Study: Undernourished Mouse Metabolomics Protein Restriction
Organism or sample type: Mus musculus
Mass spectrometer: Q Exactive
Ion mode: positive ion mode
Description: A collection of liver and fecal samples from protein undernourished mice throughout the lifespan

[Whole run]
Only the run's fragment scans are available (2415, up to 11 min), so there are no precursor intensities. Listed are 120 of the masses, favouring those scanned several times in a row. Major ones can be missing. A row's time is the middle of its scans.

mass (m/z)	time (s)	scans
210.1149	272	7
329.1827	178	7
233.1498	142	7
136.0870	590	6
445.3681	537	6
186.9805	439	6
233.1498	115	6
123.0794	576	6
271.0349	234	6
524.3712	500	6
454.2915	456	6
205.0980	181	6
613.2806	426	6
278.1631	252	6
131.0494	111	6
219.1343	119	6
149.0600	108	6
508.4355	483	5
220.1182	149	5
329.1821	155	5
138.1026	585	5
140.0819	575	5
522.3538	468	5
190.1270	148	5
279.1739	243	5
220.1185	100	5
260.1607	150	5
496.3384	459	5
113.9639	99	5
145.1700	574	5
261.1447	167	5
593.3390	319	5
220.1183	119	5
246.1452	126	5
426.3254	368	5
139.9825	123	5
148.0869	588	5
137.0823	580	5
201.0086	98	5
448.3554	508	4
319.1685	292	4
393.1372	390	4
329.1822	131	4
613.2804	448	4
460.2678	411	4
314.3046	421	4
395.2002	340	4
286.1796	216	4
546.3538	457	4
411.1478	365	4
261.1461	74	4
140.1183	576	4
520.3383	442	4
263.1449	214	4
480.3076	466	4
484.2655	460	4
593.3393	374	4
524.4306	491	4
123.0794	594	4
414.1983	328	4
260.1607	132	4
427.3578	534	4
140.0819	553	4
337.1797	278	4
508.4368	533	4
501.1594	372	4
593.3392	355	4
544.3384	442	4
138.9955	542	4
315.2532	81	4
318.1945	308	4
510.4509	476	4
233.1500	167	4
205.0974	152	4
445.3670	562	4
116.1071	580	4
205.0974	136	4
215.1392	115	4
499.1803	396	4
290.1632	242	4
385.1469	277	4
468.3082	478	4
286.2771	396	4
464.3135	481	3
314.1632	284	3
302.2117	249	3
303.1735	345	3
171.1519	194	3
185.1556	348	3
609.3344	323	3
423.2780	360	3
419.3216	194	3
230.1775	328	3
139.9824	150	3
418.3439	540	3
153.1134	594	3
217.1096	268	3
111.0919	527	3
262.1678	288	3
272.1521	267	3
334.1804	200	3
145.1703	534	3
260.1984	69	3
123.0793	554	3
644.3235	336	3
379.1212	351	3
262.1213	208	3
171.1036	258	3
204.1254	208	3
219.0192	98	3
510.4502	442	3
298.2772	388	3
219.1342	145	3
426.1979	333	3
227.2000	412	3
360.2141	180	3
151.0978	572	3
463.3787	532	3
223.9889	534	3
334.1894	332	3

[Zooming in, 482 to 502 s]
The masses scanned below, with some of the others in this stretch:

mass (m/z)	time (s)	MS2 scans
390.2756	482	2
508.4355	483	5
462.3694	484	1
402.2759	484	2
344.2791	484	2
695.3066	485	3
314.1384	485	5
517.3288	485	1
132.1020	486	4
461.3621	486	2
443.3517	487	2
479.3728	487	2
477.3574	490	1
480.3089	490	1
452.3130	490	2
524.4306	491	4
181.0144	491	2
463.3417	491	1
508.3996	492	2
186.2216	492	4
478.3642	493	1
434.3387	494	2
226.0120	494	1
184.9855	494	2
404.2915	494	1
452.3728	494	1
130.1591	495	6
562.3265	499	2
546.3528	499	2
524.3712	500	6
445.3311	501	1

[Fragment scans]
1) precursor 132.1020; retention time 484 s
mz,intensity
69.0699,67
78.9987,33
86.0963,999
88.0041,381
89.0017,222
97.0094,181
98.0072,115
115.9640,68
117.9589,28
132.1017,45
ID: C6H14NO2+; most likely C6H13NO2 as [M+H]+. No structure assigned. This scan alone may not settle the call. Confidence 0.72.
Peaks:
m/z 69.0699 C5H9+ loss of CH5NO2
m/z 86.0963 C5H12N+ loss of CH2O2
m/z 132.1017 C6H14NO2+ (precursor)
Structure candidates for C6H13NO2 [M+H]+, most likely first:
Leucine, CC(C)CC(N)C(=O)O, p=0.10
Isoleucine, CCC(C)C(N)C(=O)O, p=0.05
Norleucine, CCCCC(N)C(=O)O, p=0.03
something else, p=0.82

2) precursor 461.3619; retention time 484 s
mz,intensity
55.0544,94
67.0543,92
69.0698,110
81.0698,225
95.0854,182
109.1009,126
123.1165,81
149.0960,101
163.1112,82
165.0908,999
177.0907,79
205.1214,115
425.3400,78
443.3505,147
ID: Tentatively 13'-carboxy-alpha-tocopherol, Cc1c(C)c2c(c(C)c1O)CCC(C)(CCCC(C)CCCC(C)CCCC(C)C(=O)O)O2 or a related isomer (C29H48O4, [M+H]+). Confidence 0.51. Likely class: Prenol lipids.
Peaks:
m/z 55.0544 C4H7+
m/z 67.0543 C5H7+
m/z 69.0698 C5H9+
m/z 81.0698 C6H9+
m/z 95.0854 C7H11+
m/z 109.1009 C8H13+
m/z 123.1165 C9H15+
m/z 149.0960 C10H13O+
m/z 163.1112 C11H15O+
m/z 165.0908 C10H13O2+
m/z 177.0907 C11H13O2+
m/z 205.1214 C13H17O2+
m/z 425.3400 C29H45O2+ loss of 2 H2O
m/z 443.3505 C29H47O3+ loss of H2O
Structure candidates for C29H48O4 [M+H]+, most likely first:
13'-carboxy-alpha-tocopherol, Cc1c(C)c2c(c(C)c1O)CCC(C)(CCCC(C)CCCC(C)CCCC(C)C(=O)O)O2, p=0.33
something else, p=0.67

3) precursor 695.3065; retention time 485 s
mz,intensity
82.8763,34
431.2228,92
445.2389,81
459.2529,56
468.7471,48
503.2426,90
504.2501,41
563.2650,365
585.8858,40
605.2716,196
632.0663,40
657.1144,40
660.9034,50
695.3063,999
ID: C39H43N4O8+; most likely C39H42N4O8 as [M+H]+. No structure assigned. Confidence 0.81. Likely class: Tetrapyrroles and derivatives.
Peaks:
m/z 563.2650 C34H35N4O4+ loss of C5H8O4
m/z 695.3063 C39H43N4O8+ (precursor)
Structure candidates for C39H42N4O8 [M+H]+, most likely first:
C=Cc1c(C)c2cc3[nH]c(cc4nc(cc5nc(cc1[nH]2)C(C)=C5CCC(=O)OC1OC(CO)C(O)C1O)C(CCC(=O)O)=C4C)c(C)c3C=C, p=0.44
C=Cc1c(C)c2cc3nc(cc4nc(cc5c(C=C)c(C)c(cc1[nH]2)n5C1OC(CO)C(O)C1O)C(C)=C4CCC(=O)O)C(CCC(=O)O)=C3C (in silico), p=0.03
something else, p=0.53

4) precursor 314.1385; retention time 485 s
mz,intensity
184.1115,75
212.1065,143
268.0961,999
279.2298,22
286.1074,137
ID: [M+H]+ of C18H19NO4; best candidate, uncertain: Coumarin 314, CCOC(=O)c1cc2cc3c4c(c2oc1=O)CCCN4CCC3. This scan alone may not settle the call. Confidence 0.66.
Peaks:
m/z 184.1115 C13H14N+ loss of C5H6O4
m/z 212.1065 C14H14NO+ loss of C4H6O3
m/z 268.0961 C16H14NO3+ loss of C2H6O
m/z 286.1074 C16H16NO4+ loss of C2H4
Structure candidates for C18H19NO4 [M+H]+, most likely first:
Coumarin 314, CCOC(=O)c1cc2cc3c4c(c2oc1=O)CCCN4CCC3, p=0.66
something else, p=0.34

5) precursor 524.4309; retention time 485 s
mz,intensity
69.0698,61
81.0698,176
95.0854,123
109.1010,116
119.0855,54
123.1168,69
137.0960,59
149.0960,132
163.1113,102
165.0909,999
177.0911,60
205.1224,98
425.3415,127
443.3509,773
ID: C31H58NO5+; most likely C31H54O5 as [M+NH4]+. No structure assigned. Confidence 0.88. Likely class: Prenol lipids.
Peaks:
m/z 69.0698 C5H9+
m/z 81.0698 C6H9+
m/z 95.0854 C7H11+
m/z 109.1010 C8H13+
m/z 119.0855 C9H11+
m/z 123.1168 C9H15+
m/z 137.0960 C9H13O+
m/z 149.0960 C10H13O+
m/z 163.1113 C11H15O+
m/z 165.0909 C10H13O2+
m/z 177.0911 C11H13O2+
m/z 205.1224 C13H17O2+
m/z 425.3415 C29H45O2+
m/z 443.3509 C29H47O3+

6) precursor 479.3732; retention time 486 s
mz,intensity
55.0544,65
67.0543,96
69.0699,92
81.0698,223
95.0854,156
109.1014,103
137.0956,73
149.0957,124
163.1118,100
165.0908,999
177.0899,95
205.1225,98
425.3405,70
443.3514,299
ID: C29H51O5+; most likely C29H50O5 as [M+H]+. No structure assigned. Confidence 0.87. Likely class: Prenol lipids. This scan alone may not settle the call.
Peaks:
m/z 55.0544 C4H7+
m/z 67.0543 C5H7+
m/z 69.0699 C5H9+
m/z 81.0698 C6H9+
m/z 95.0854 C7H11+
m/z 109.1014 C8H13+
m/z 137.0956 C9H13O+
m/z 149.0957 C10H13O+
m/z 163.1118 C11H15O+
m/z 165.0908 C10H13O2+
m/z 177.0899 C11H13O2+
m/z 205.1225 C13H17O2+
m/z 425.3405 C29H45O2+ loss of 3 H2O
m/z 443.3514 C29H47O3+ loss of 2 H2O
Structure candidates for C29H50O5 [M+H]+, most likely first:
Cc1c(C)c2c(c(C)c1O)CCC(C)(CCCC(C)CCCC(C)(O)CCC(O)C(C)(C)O)O2, p=0.25
CCC(O)C(O)CCC(C)(O)CCCC(C)CCCC1(C)CCc2c(C)c(O)c(C)c(C)c2O1, p=0.05
Cc1c(C)c2c(c(C)c1O)CCC(C)(CCCC(CO)CCCC(CO)CCCC(C)CO)O2, p=0.04
something else, p=0.66

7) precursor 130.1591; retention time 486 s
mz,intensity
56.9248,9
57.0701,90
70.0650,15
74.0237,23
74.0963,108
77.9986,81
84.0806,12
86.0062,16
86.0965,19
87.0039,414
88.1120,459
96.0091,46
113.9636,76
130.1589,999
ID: Composition C8H20N+; not identified further. Confidence 0.96. Likely class: Organonitrogen compounds. This scan alone may not settle the call.
Peaks:
m/z 57.0701 C4H9+ loss of C4H11N
m/z 74.0963 C4H12N+ loss of C4H8
m/z 86.0965 C5H12N+ loss of C3H8
m/z 88.1120 C5H14N+ loss of C3H6
m/z 130.1589 C8H20N+ (precursor)

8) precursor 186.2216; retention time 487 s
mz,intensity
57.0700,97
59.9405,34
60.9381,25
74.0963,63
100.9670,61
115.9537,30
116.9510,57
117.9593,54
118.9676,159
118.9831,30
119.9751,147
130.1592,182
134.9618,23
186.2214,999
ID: Composition C12H28N+; not identified further.

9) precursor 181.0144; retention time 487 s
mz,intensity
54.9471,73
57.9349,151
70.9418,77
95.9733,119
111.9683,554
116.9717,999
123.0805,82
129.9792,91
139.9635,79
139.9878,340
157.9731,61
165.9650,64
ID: Reads as inorganic or metal-containing ion. Confidence 0.80.

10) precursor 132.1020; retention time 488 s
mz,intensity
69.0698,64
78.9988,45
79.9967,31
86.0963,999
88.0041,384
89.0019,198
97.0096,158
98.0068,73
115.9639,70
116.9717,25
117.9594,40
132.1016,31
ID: C6H14NO2+; most likely C6H13NO2 as [M+H]+. No structure assigned. Confidence 0.82. Likely class: Carboxylic acids and derivatives. This scan alone may not settle the call.
Peaks:
m/z 69.0698 C5H9+ loss of CH5NO2
m/z 86.0963 C5H12N+ loss of CH2O2
m/z 132.1016 C6H14NO2+ (precursor)
Structure candidates for C6H13NO2 [M+H]+, most likely first:
Leucine, CC(C)CC(N)C(=O)O, p=0.11
Isoleucine, CCC(C)C(N)C(=O)O, p=0.05
Norleucine, CCCCC(N)C(=O)O, p=0.03
something else, p=0.81

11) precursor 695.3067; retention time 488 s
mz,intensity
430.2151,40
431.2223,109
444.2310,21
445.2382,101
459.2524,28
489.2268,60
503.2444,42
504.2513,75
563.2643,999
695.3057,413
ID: Tentative composition C39H43N4O8+. This scan alone may not settle the call. Confidence 0.60.
Structure candidates for C39H42N4O8 [M+H]+, most likely first:
C=Cc1c(C)c2cc3[nH]c(cc4nc(cc5nc(cc1[nH]2)C(C)=C5CCC(=O)OC1OC(CO)C(O)C1O)C(CCC(=O)O)=C4C)c(C)c3C=C, p=0.17
something else, p=0.83

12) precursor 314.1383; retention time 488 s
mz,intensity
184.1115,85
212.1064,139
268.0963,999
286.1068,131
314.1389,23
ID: [M+H]+ of C18H19NO4; best candidate, uncertain: Coumarin 314, CCOC(=O)c1cc2cc3c4c(c2oc1=O)CCCN4CCC3. Confidence 0.52. Likely class: Coumarins and derivatives.
Peaks:
m/z 184.1115 C13H14N+ loss of C5H6O4
m/z 212.1064 C14H14NO+ loss of C4H6O3
m/z 268.0963 C16H14NO3+ loss of C2H6O
m/z 286.1068 C16H16NO4+ loss of C2H4
m/z 314.1389 C18H20NO4+ (precursor)
Structure candidates for C18H19NO4 [M+H]+, most likely first:
Coumarin 314, CCOC(=O)c1cc2cc3c4c(c2oc1=O)CCCN4CCC3, p=0.52
something else, p=0.48

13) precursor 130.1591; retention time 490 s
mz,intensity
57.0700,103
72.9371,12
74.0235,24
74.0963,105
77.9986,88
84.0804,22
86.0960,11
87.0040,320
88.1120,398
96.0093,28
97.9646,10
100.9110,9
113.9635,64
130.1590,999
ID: Composition C8H20N+; not identified further. Confidence 0.96. Likely class: Organonitrogen compounds. This scan alone may not settle the call.
Peaks:
m/z 57.0700 C4H9+ loss of C4H11N
m/z 74.0963 C4H12N+ loss of C4H8
m/z 88.1120 C5H14N+ loss of C3H6
m/z 130.1590 C8H20N+ (precursor)

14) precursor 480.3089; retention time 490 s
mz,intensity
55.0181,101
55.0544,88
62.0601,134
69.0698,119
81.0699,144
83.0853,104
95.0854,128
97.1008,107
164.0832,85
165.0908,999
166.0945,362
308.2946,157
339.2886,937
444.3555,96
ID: Probably LPE 18:1, C23H46NO7P, as [M+H]+. Confidence 0.77.
Peaks:
m/z 55.0181 C3H3O+
m/z 55.0544 C4H7+
m/z 62.0601 C2H8NO+
m/z 69.0698 C5H9+
m/z 81.0699 C6H9+
m/z 83.0853 C6H11+
m/z 95.0854 C7H11+
m/z 97.1008 C7H13+
m/z 165.0908 C10H13O2+
m/z 308.2946 C20H38NO+ loss of C3H9O6P
m/z 339.2886 C21H39O3+ loss of C2H8NO4P

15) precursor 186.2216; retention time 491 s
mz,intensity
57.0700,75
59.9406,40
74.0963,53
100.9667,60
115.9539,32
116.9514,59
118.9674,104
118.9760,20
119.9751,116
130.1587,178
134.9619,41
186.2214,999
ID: Composition C12H28N+; not identified further.

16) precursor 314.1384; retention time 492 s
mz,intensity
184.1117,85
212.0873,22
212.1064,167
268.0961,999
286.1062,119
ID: [M+H]+ of C18H19NO4; best candidate, uncertain: Coumarin 314, CCOC(=O)c1cc2cc3c4c(c2oc1=O)CCCN4CCC3. Confidence 0.52. Likely class: Coumarins and derivatives.
Peaks:
m/z 184.1117 C13H14N+ loss of C5H6O4
m/z 212.1064 C14H14NO+ loss of C4H6O3
m/z 268.0961 C16H14NO3+ loss of C2H6O
m/z 286.1062 C16H16NO4+ loss of C2H4
Structure candidates for C18H19NO4 [M+H]+, most likely first:
Coumarin 314, CCOC(=O)c1cc2cc3c4c(c2oc1=O)CCCN4CCC3, p=0.52
something else, p=0.48

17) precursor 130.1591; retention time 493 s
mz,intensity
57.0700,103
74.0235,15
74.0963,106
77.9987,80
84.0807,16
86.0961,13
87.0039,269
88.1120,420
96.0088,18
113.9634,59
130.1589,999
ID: Tentative composition C8H20N+. Confidence 0.90. Likely class: Organonitrogen compounds. This scan alone may not settle the call.
Peaks:
m/z 57.0700 C4H9+ loss of C4H11N
m/z 74.0963 C4H12N+ loss of C4H8
m/z 88.1120 C5H14N+ loss of C3H6
m/z 130.1589 C8H20N+ (precursor)

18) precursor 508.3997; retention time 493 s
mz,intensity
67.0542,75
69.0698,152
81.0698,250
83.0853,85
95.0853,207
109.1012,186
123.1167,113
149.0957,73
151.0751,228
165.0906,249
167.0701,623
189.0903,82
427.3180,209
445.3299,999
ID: C30H54NO5+; most likely C30H50O5 as [M+NH4]+. No structure assigned. This scan alone may not settle the call. Confidence 0.76.
Peaks:
m/z 67.0542 C5H7+
m/z 69.0698 C5H9+
m/z 81.0698 C6H9+
m/z 83.0853 C6H11+
m/z 95.0853 C7H11+
m/z 109.1012 C8H13+
m/z 123.1167 C9H15+
m/z 149.0957 C10H13O+
m/z 151.0751 C9H11O2+
m/z 165.0906 C10H13O2+
m/z 167.0701 C9H11O3+
m/z 189.0903 C12H13O2+
m/z 427.3180 C28H43O3+
m/z 445.3299 C28H45O4+

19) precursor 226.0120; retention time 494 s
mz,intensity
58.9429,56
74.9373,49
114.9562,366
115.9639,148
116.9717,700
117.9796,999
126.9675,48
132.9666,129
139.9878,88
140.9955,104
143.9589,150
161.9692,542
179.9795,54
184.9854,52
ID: Reads as inorganic or metal-containing ion. Confidence 0.80.

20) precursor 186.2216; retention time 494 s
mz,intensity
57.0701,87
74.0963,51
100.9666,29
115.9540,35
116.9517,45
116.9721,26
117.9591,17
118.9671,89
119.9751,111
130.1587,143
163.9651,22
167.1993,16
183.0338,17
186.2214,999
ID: Composition C12H28N+; not identified further.

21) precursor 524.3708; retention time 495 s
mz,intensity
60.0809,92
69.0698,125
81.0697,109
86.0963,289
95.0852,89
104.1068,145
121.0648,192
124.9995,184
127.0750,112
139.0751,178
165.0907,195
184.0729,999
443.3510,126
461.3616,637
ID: Tentative composition C26H55NO7P+. This scan alone may not settle the call. Confidence 0.85.
Peaks:
m/z 60.0809 C3H10N+
m/z 69.0698 C5H9+
m/z 81.0697 C6H9+
m/z 86.0963 C5H12N+
m/z 95.0852 C7H11+
m/z 104.1068 C5H14NO+
m/z 121.0648 C8H9O+
m/z 124.9995 C2H6O4P+
m/z 127.0750 C7H11O2+
m/z 139.0751 C8H11O2+
m/z 165.0907 C10H13O2+
m/z 184.0729 C5H15NO4P+

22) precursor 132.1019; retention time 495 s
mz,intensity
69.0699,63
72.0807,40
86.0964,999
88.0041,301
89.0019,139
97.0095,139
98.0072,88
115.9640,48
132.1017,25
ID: C6H14NO2+; most likely C6H13NO2 as [M+H]+. No structure assigned. Confidence 0.82. Likely class: Carboxylic acids and derivatives. This scan alone may not settle the call.
Peaks:
m/z 69.0699 C5H9+ loss of CH5NO2
m/z 86.0964 C5H12N+ loss of CH2O2
m/z 132.1017 C6H14NO2+ (precursor)
Structure candidates for C6H13NO2 [M+H]+, most likely first:
Leucine, CC(C)CC(N)C(=O)O, p=0.11
Isoleucine, CCC(C)C(N)C(=O)O, p=0.05
Norleucine, CCCCC(N)C(=O)O, p=0.03
something else, p=0.81

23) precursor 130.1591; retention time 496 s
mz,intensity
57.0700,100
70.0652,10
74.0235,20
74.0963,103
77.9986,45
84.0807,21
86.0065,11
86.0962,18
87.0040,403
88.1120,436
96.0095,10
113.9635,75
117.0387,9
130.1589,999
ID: Composition C8H20N+; not identified further. Confidence 0.95. Likely class: Organonitrogen compounds. This scan alone may not settle the call.
Peaks:
m/z 57.0700 C4H9+ loss of C4H11N
m/z 74.0963 C4H12N+ loss of C4H8
m/z 86.0962 C5H12N+ loss of C3H8
m/z 88.1120 C5H14N+ loss of C3H6
m/z 130.1589 C8H20N+ (precursor)

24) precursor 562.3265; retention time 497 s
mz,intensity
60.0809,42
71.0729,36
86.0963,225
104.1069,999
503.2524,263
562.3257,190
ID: Tentatively the lipid LPC 18:0 (C26H54NO7P, [M+K]+). Confidence 0.56.
Peaks:
m/z 60.0809 C3H10N+
m/z 86.0963 C5H12N+
m/z 104.1069 C5H14NO+
m/z 503.2524 C23H45KO7P+ loss of C3H9N
m/z 562.3257 C26H54KNO7P+ (precursor)

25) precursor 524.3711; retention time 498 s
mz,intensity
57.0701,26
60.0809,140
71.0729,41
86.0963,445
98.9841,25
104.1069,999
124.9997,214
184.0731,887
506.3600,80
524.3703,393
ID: Elutes with scan 24, and the two masses fit one molecule, C26H54NO7P, as [M+K]+ there and [M+H]+ here. So this ion is probably C26H55NO7P+.
Peaks:
m/z 60.0809 C3H10N+
m/z 86.0963 C5H12N+
m/z 104.1069 C5H14NO+
m/z 124.9997 C2H6O4P+
m/z 184.0731 C5H15NO4P+
m/z 506.3600 C26H53NO6P+ loss of H2O
m/z 524.3703 C26H55NO7P+ (precursor)

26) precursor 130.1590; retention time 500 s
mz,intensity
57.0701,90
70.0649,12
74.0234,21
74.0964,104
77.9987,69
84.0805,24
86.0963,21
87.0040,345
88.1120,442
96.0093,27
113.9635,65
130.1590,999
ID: Composition C8H20N+; not identified further. Confidence 0.93. Likely class: Organonitrogen compounds. This scan alone may not settle the call.
Peaks:
m/z 57.0701 C4H9+ loss of C4H11N
m/z 74.0964 C4H12N+ loss of C4H8
m/z 86.0963 C5H12N+ loss of C3H8
m/z 88.1120 C5H14N+ loss of C3H6
m/z 130.1590 C8H20N+ (precursor)

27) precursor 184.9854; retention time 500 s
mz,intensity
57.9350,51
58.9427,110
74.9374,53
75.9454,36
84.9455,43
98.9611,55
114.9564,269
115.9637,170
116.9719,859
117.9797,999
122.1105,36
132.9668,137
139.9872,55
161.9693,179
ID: Reads as inorganic or metal-containing ion. Confidence 0.80.

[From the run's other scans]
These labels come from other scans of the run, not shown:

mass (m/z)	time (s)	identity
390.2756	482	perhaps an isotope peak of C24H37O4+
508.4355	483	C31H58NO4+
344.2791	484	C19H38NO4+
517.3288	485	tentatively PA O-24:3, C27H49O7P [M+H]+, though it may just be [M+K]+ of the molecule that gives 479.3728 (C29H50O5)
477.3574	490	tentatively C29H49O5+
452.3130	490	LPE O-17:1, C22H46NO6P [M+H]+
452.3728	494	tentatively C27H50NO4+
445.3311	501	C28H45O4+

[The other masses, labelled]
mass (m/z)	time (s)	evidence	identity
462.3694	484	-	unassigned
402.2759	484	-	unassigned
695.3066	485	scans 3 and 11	probably C39H42N4O8 [M+H]+
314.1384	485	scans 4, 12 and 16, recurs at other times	tentatively Coumarin 314, C18H19NO4 [M+H]+, usually a lab contaminant (perhaps background, or a peak's tail)
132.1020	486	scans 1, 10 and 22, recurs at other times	probably C6H13NO2 [M+H]+ (perhaps background, or a peak's tail)
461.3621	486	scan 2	tentatively 13'-carboxy-alpha-tocopherol or an isomer, C29H48O4 [M+H]+
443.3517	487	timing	probably [M+H-H2O]+ of the molecule that gives 461.3621 (tentatively 13'-carboxy-alpha-tocopherol or an isomer)
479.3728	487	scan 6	probably C29H50O5 [M+H]+
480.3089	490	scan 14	likely LPE 18:1, C23H46NO7P [M+H]+
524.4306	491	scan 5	probably C31H54O5 [M+NH4]+
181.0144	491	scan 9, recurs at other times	probably an inorganic or metal-containing ion (perhaps background, or a peak's tail)
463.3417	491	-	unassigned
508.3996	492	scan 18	probably C30H50O5 [M+NH4]+
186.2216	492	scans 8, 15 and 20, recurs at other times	probably C12H28N+ (perhaps background, or a peak's tail)
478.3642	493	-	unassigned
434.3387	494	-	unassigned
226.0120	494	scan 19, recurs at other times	probably an inorganic or metal-containing ion (perhaps background, or a peak's tail)
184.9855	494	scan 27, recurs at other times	probably an inorganic or metal-containing ion (perhaps background, or a peak's tail)
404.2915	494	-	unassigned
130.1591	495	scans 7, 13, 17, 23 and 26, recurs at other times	probably C8H20N+ (perhaps background, or a peak's tail)
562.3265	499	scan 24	tentatively LPC 18:0, C26H54NO7P [M+K]+
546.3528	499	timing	probably [M+Na]+ of the molecule that gives 562.3265 (tentatively LPC 18:0)
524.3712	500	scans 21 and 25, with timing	probably [M+H]+ of the molecule that gives 562.3265 (tentatively LPC 18:0)

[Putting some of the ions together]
- At 486 s, 2 masses probably come from one molecule, tentatively 13'-carboxy-alpha-tocopherol or an isomer (C29H48O4): 461.3621 [M+H]+ and 443.3517 [M+H-H2O]+.
- At 499 s, 3 masses probably come from one molecule, tentatively LPC 18:0 (C26H54NO7P): 562.3265 [M+K]+, 524.3712 [M+H]+ and 546.3528 [M+Na]+.